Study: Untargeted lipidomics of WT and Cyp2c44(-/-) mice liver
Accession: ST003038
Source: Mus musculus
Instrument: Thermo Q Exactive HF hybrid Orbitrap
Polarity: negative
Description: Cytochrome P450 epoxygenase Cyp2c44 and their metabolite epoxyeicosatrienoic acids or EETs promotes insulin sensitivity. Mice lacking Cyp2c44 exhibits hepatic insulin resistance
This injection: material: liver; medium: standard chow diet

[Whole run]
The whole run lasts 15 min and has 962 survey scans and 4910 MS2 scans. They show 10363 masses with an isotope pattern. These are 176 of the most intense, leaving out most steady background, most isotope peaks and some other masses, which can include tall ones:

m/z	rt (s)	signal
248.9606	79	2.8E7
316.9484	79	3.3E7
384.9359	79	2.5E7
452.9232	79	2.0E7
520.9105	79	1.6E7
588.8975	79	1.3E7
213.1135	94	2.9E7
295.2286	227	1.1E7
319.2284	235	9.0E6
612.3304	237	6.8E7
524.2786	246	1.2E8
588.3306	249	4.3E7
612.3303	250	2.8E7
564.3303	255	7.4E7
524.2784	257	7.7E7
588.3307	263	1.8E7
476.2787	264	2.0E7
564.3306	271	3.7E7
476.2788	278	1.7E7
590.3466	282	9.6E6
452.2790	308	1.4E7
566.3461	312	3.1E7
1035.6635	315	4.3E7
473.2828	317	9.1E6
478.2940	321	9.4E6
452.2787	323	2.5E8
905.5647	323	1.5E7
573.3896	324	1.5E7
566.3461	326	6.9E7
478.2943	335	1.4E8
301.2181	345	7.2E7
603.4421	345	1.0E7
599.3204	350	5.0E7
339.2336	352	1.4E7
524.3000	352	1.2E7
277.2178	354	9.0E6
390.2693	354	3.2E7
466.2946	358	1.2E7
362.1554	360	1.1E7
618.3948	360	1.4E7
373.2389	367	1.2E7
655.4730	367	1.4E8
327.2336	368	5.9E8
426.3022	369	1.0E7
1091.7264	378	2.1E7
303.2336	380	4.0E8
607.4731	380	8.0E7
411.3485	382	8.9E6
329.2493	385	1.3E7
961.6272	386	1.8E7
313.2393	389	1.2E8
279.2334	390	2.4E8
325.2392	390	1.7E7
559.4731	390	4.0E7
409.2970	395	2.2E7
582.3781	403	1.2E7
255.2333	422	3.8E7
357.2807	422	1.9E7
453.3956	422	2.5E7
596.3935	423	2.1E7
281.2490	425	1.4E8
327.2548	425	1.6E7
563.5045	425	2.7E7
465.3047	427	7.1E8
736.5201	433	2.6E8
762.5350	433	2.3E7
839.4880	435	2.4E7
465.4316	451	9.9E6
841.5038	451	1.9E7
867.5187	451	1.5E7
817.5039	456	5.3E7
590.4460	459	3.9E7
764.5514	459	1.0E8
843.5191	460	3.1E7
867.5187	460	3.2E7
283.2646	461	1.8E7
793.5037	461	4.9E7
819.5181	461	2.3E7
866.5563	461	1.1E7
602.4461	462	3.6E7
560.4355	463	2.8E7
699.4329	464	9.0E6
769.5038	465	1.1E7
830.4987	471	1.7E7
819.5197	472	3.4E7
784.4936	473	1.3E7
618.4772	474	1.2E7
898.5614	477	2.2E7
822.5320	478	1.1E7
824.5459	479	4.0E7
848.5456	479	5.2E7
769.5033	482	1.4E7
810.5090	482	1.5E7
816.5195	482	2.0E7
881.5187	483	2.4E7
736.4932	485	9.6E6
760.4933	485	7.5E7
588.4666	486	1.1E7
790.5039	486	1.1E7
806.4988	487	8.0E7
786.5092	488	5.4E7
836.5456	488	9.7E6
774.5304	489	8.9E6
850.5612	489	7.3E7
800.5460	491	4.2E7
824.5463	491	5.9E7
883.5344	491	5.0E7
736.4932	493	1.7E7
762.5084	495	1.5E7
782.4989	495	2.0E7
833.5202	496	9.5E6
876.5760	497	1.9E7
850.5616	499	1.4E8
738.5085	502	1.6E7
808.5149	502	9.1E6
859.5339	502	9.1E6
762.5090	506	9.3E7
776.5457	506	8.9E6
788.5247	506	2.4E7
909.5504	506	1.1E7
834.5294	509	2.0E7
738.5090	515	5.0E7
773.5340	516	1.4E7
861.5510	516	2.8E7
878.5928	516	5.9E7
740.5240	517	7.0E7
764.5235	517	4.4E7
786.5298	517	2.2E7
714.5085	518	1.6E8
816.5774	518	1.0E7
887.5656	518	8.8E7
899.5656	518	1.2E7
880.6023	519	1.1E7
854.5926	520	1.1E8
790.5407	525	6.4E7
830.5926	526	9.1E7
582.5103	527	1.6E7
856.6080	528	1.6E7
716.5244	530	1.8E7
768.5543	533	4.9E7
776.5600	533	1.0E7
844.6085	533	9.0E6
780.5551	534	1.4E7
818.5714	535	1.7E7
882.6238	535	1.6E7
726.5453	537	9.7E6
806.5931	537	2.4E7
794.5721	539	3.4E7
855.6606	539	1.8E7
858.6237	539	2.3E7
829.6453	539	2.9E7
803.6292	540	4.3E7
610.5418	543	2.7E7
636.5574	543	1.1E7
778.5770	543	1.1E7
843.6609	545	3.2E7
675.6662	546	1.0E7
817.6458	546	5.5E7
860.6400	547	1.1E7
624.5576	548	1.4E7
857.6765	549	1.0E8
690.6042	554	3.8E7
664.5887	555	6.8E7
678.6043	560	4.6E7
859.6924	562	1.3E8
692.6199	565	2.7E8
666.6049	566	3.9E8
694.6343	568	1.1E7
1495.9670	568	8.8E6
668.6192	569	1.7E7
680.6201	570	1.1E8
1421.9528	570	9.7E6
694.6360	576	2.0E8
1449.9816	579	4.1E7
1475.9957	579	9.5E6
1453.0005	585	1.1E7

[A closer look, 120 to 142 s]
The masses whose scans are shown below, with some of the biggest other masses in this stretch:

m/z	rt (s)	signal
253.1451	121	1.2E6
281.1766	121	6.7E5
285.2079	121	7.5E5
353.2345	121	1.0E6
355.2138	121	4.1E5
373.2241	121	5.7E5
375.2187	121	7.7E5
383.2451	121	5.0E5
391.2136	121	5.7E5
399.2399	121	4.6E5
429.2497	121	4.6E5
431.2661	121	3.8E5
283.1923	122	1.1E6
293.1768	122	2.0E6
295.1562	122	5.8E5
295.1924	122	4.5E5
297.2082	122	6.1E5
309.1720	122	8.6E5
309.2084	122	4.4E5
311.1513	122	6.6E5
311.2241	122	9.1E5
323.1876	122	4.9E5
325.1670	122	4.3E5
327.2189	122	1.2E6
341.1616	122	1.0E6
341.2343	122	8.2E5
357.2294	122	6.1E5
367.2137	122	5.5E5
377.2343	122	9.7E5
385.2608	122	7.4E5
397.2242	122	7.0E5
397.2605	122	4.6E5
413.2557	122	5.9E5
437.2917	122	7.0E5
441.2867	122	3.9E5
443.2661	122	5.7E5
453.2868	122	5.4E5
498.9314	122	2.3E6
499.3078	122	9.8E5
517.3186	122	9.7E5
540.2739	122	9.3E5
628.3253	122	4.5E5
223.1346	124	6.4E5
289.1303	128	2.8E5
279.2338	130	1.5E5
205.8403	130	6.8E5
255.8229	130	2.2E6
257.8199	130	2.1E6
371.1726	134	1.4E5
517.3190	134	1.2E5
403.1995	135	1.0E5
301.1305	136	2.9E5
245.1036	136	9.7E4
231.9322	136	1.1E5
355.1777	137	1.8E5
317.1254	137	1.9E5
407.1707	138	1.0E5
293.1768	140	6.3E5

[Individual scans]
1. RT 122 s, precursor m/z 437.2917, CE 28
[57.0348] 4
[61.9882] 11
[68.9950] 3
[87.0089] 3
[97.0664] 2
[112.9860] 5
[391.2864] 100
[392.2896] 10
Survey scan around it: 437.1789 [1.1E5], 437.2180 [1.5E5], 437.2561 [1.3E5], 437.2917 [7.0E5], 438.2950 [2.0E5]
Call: The ion is C25H41O6-.
Peak assignments: m/z 57.0348 C3H5O-; m/z 391.2864 C24H39O4- (loss of CH2O2)

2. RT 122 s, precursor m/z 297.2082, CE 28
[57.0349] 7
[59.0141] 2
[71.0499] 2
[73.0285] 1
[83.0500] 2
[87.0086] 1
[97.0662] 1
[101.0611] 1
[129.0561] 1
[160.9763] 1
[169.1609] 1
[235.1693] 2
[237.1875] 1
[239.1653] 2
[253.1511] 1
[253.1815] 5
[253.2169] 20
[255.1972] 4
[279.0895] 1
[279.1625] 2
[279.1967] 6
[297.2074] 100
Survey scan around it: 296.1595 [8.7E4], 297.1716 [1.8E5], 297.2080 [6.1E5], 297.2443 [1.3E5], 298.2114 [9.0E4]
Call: The ion is C17H29O4-.
Peak assignments: m/z 57.0349 C3H5O-; m/z 59.0141 C2H3O2-; m/z 71.0499 C4H7O-; m/z 83.0500 C5H7O-; m/z 87.0086 C3H3O3-; m/z 97.0662 C6H9O-; m/z 101.0611 C5H9O2-; m/z 129.0561 C6H9O3-; m/z 169.1609 C11H21O-; m/z 239.1653 C14H23O3- (loss of C3H6O); m/z 253.1815 C15H25O3- (loss of C2H4O); m/z 253.2169 C16H29O2- (loss of CO2); m/z 255.1972 C15H27O3- (loss of C2H2O); m/z 279.1967 C17H27O3- (loss of H2O); m/z 297.2074 C17H29O4- precursor

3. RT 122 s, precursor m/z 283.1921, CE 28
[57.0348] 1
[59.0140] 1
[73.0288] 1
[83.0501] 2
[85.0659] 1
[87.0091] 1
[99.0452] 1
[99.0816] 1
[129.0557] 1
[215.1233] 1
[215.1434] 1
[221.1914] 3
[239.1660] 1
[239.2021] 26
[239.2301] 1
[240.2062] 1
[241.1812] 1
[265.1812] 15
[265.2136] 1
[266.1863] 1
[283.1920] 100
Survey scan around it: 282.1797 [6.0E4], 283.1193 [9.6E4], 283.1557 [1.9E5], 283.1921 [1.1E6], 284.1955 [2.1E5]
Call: The ion is C16H27O4-. Likely class: Fatty Acyls.
Peak assignments: m/z 57.0348 C3H5O-; m/z 59.0140 C2H3O2-; m/z 83.0501 C5H7O-; m/z 99.0452 C5H7O2-; m/z 221.1914 C15H25O- (loss of CH2O3); m/z 239.2021 C15H27O2- (loss of CO2); m/z 241.1812 C14H25O3- (loss of C2H2O); m/z 265.1812 C16H25O3- (loss of H2O); m/z 283.1920 C16H27O4- precursor

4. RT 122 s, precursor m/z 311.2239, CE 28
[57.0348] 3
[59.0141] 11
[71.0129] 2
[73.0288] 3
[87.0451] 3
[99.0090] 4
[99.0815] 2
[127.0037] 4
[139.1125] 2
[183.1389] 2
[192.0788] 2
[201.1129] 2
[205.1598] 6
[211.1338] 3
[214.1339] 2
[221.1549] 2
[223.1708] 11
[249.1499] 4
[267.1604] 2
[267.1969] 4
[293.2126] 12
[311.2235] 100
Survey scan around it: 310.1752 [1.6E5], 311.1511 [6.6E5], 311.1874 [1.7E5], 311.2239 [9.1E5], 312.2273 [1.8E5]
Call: The ion is C18H31O4-.
Peak assignments: m/z 57.0348 C3H5O-; m/z 59.0141 C2H3O2-; m/z 73.0288 C3H5O2-; m/z 87.0451 C4H7O2-; m/z 99.0090 C4H3O3-; m/z 99.0815 C6H11O-; m/z 127.0037 C5H3O4-; m/z 139.1125 C9H15O-; m/z 183.1389 C11H19O2-; m/z 201.1129 C10H17O4-; m/z 205.1598 C14H21O-; m/z 211.1338 C12H19O3-; m/z 221.1549 C14H21O2- (loss of C4H10O2); m/z 223.1708 C14H23O2- (loss of C4H8O2); m/z 249.1499 C15H21O3-; m/z 267.1604 C15H23O4- (loss of C3H8); m/z 267.1969 C16H27O3- (loss of C2H4O); m/z 293.2126 C18H29O3- (loss of H2O); m/z 311.2235 C18H31O4- precursor

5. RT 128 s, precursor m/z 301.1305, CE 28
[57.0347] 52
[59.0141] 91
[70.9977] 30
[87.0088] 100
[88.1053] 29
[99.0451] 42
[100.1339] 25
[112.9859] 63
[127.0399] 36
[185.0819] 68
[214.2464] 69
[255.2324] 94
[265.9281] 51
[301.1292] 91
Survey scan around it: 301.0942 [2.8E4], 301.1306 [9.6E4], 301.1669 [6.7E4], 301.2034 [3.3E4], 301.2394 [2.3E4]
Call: Best ion formula, uncertain: C14H21O7-. A better scan would help confirm this. The spectrum may be mixed.
Peak assignments: m/z 57.0347 C3H5O-; m/z 59.0141 C2H3O2-; m/z 87.0088 C3H3O3-; m/z 99.0451 C5H7O2-; m/z 127.0399 C6H7O3-; m/z 185.0819 C9H13O4-; m/z 301.1292 C14H21O7- precursor

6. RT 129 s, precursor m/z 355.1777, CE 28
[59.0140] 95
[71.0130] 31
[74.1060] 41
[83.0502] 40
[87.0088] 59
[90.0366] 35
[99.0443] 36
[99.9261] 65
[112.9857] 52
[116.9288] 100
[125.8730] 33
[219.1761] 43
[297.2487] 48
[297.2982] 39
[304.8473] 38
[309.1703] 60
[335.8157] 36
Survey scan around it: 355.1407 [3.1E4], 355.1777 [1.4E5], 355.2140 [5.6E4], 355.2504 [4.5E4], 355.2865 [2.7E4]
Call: Best ion formula, uncertain: C18H27O7-. This ion alone may not settle the call. The spectrum may be mixed.

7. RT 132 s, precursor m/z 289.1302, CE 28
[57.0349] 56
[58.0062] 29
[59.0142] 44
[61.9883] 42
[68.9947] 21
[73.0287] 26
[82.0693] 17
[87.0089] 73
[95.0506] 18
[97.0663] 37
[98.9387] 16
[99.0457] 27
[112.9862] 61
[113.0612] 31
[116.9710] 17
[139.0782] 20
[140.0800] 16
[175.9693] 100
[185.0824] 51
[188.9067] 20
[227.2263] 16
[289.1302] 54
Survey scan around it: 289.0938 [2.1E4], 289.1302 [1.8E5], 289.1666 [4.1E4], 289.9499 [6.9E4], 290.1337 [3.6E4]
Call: Best ion formula, uncertain: C13H21O7-. A better scan would help confirm this.
Peak assignments: m/z 57.0349 C3H5O-; m/z 59.0142 C2H3O2-; m/z 73.0287 C3H5O2-; m/z 87.0089 C3H3O3-; m/z 95.0506 C6H7O-; m/z 97.0663 C6H9O-; m/z 99.0457 C5H7O2-; m/z 113.0612 C6H9O2-; m/z 185.0824 C9H13O4-; m/z 289.1302 C13H21O7- precursor

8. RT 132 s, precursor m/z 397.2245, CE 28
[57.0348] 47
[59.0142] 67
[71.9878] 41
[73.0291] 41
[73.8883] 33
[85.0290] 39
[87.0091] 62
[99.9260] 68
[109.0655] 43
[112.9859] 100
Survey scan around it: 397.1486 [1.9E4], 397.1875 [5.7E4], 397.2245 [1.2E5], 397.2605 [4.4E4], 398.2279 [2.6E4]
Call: Best ion formula, uncertain: C21H33O7-. The spectrum may be mixed.
Peak assignments: m/z 57.0348 C3H5O-; m/z 59.0142 C2H3O2-; m/z 73.0291 C3H5O2-; m/z 85.0290 C4H5O2-; m/z 87.0091 C3H3O3-; m/z 109.0655 C7H9O-

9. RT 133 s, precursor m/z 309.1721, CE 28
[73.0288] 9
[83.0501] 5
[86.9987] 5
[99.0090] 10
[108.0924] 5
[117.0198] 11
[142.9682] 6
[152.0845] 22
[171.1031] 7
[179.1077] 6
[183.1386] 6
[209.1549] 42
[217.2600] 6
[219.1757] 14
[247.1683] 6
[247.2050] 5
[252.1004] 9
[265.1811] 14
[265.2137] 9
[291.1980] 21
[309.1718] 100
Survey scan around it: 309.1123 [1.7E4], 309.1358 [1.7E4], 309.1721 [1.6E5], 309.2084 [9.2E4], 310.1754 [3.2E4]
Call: Best ion formula, uncertain: C17H25O5-.
Peak assignments: m/z 73.0288 C3H5O2-; m/z 83.0501 C5H7O-; m/z 99.0090 C4H3O3-; m/z 117.0198 C4H5O4-; m/z 152.0845 C9H12O2-•; m/z 171.1031 C9H15O3-; m/z 179.1077 C11H15O2-; m/z 183.1386 C11H19O2-; m/z 209.1549 C13H21O2-; m/z 219.1757 C15H23O- (loss of C2H2O4); m/z 252.1004 C13H16O5-•; m/z 265.1811 C16H25O3- (loss of CO2); m/z 309.1718 C17H25O5- precursor

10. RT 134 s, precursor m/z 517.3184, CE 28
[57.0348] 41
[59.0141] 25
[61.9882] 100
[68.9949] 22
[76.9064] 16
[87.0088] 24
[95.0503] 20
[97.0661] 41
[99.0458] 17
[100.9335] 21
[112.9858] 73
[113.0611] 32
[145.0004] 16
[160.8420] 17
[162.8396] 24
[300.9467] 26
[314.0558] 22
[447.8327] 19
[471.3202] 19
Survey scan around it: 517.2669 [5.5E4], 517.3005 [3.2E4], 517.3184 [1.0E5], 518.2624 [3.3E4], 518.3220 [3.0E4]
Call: By mass alone: 113.0611 C6H9O2-, 99.0458 C5H7O2-, 97.0661 C6H9O-, 95.0503 C6H7O-, 87.0088 C3H3O3-, 59.0141 C2H3O2-, 57.0348 C3H5O-. No confident formula. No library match. The spectrum may be mixed.

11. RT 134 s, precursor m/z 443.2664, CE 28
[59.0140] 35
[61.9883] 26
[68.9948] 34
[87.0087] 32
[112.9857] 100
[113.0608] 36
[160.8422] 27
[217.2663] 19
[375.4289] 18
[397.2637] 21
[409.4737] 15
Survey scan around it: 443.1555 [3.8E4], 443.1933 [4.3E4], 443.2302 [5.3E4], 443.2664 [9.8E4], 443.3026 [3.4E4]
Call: Best ion formula, uncertain: C23H39O8-. This ion alone may not settle the call. Much of the strong signal is not assigned to this ion. The spectrum may be mixed.

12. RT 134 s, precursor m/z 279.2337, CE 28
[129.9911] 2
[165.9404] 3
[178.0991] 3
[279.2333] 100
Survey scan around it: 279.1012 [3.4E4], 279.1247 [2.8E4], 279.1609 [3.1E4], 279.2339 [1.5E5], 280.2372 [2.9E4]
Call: Best ion formula, uncertain: C18H31O2-.

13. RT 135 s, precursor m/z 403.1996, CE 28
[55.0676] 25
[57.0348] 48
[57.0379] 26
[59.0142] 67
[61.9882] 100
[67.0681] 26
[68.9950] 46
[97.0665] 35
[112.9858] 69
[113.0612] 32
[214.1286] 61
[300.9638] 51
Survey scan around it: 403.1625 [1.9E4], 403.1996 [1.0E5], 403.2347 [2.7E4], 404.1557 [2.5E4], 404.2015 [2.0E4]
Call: By mass alone: 113.0612 C6H9O2-, 97.0665 C6H9O-, 59.0142 C2H3O2-, 57.0348 C3H5O-. No confident formula. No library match. The spectrum may be mixed.

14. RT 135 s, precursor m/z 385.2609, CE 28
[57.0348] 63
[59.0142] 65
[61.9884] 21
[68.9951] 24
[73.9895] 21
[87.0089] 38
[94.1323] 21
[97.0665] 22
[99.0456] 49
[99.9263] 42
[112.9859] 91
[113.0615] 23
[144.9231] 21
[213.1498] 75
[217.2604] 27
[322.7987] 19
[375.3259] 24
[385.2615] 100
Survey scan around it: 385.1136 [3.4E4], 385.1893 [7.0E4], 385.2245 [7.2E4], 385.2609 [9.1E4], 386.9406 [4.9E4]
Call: By mass alone: 113.0615 C6H9O2-, 99.0456 C5H7O2-, 97.0665 C6H9O-, 87.0089 C3H3O3-, 59.0142 C2H3O2-, 57.0348 C3H5O-. No confident formula. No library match. The spectrum may be mixed.

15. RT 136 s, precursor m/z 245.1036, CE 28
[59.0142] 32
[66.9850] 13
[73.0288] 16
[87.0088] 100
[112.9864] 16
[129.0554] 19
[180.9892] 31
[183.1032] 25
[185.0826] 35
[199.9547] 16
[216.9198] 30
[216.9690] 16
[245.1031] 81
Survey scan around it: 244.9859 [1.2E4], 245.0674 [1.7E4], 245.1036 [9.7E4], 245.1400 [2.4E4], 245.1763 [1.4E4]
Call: The ion is C11H17O6-.
Peak assignments: m/z 59.0142 C2H3O2-; m/z 73.0288 C3H5O2-; m/z 87.0088 C3H3O3-; m/z 129.0554 C6H9O3-; m/z 183.1032 C10H15O3- (loss of CH2O3); m/z 185.0826 C9H13O4- (loss of C2H4O2); m/z 245.1031 C11H17O6- precursor

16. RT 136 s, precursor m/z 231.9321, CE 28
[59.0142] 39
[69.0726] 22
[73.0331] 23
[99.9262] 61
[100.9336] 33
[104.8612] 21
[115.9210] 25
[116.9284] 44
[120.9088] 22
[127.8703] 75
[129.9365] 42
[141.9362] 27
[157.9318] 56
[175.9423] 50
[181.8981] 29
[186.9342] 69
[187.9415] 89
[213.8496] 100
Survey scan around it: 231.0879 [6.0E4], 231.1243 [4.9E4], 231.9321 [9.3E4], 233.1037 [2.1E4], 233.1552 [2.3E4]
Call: Likely inorganic or metal-containing ion.

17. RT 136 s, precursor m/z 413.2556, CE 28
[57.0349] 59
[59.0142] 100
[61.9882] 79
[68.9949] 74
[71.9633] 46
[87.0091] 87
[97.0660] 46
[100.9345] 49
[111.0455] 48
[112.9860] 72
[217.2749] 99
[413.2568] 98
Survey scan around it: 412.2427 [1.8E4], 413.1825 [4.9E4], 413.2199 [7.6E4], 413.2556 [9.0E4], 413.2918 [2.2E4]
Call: Best ion formula, uncertain: C22H37O7-. A better scan would help confirm this. The spectrum may be mixed.

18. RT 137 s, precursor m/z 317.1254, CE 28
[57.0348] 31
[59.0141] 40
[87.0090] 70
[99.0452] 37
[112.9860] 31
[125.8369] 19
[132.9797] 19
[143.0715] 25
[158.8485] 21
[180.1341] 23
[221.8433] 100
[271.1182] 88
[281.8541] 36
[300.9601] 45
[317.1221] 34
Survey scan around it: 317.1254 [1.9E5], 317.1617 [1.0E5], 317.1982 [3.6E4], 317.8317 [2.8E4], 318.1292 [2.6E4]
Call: Best ion formula, uncertain: C14H21O8-. A better scan would help confirm this.

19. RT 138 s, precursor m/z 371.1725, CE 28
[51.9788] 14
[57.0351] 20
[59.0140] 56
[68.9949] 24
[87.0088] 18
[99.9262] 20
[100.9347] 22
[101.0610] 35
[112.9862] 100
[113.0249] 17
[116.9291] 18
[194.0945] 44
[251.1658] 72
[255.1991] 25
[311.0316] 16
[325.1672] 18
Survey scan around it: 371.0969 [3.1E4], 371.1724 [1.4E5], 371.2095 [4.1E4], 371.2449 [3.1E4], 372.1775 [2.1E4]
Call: Neutral losses: CH2O2 to 325.1672. By mass alone: 113.0249 C5H5O3-, 101.0610 C5H9O2-, 87.0088 C3H3O3-, 59.0140 C2H3O2-, 57.0351 C3H5O-. No confident formula. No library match.

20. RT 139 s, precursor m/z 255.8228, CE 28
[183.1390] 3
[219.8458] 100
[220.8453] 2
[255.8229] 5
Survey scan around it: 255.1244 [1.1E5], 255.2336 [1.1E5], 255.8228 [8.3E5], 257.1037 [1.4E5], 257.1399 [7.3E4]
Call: Likely inorganic or metal-containing ion. A better scan would help confirm this.

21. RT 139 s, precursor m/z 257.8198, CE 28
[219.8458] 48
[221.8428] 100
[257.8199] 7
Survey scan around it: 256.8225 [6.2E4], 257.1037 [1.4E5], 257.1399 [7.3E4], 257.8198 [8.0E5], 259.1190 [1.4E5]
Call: Likely inorganic or metal-containing ion.

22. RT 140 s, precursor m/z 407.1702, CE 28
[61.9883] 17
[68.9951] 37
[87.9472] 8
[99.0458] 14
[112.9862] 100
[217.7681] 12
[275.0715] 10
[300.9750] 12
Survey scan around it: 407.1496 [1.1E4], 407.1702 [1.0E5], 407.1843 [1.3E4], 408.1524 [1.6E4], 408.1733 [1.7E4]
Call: Best ion formula, uncertain: C19H26F3O6-. This ion alone may not settle the call.
Peak assignments: m/z 68.9951 CF3-; m/z 99.0458 C5H7O2-; m/z 112.9862 C2F3O2-

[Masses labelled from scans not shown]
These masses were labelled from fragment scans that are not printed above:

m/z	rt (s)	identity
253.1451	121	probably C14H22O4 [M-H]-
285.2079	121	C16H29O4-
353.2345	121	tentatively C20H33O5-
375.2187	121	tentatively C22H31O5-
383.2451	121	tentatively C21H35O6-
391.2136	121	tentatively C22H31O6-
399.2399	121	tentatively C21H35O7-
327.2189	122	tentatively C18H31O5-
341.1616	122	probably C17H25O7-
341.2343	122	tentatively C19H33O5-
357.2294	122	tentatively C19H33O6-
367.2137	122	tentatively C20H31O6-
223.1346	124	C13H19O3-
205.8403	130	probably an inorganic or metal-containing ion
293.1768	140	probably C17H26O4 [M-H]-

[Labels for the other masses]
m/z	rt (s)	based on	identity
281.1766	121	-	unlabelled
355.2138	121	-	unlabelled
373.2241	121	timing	probably [M+HCOO]- of the molecule that gives 327.2189 (tentatively C18H32O5)
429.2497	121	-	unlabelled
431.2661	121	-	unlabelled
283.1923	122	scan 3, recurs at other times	C16H27O4- (perhaps background, or a peak's tail)
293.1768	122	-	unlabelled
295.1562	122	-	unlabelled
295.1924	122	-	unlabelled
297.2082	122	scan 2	C17H29O4-
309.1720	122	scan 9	tentatively C17H25O5-
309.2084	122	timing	probably [M-H-H2O]- of the molecule that gives 327.2189 (tentatively C18H32O5)
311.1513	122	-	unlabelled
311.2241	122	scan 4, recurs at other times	C18H31O4- (perhaps background, or a peak's tail)
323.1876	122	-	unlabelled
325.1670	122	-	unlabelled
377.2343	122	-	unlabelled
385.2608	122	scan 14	unlabelled
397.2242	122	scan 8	tentatively C21H33O7- (the spectrum may be mixed)
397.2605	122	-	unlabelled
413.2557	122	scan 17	tentatively C22H37O7- (the spectrum may be mixed)
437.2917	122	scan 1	C25H41O6-
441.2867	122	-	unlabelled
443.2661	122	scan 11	tentatively C23H39O8- (the spectrum may be mixed)
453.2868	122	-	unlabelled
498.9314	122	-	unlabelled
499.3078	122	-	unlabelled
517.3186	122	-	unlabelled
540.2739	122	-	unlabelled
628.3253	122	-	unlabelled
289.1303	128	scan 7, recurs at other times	tentatively C13H21O7- (perhaps background, or a peak's tail)
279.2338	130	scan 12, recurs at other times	tentatively C18H31O2- (perhaps background, or a peak's tail)
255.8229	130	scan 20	probably an inorganic or metal-containing ion
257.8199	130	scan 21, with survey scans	probably an isotope peak of 255.8229
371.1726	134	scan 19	unlabelled
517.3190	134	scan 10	unlabelled
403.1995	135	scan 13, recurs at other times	unlabelled (perhaps background, or a peak's tail)
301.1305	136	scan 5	tentatively C14H21O7- (the spectrum may be mixed)
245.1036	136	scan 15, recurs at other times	C11H17O6- (perhaps background, or a peak's tail)
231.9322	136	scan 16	probably an inorganic or metal-containing ion
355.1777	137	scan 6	tentatively C18H27O7- (the spectrum may be mixed)
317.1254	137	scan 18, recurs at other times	tentatively C14H21O8- (perhaps background, or a peak's tail)
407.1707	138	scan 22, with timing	probably [M+CF3COO]- of the molecule that gives 293.1768 (C17H26O4)

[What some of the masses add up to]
- At 122 s, 3 masses probably come from one molecule, C18H32O5: 327.2189 [M-H]-, 373.2241 [M+HCOO]- and 309.2084 [M-H-H2O]-.
- At 140 s, 2 masses probably come from one molecule, C17H26O4: 293.1768 [M-H]- and 407.1707 [M+CF3COO]-.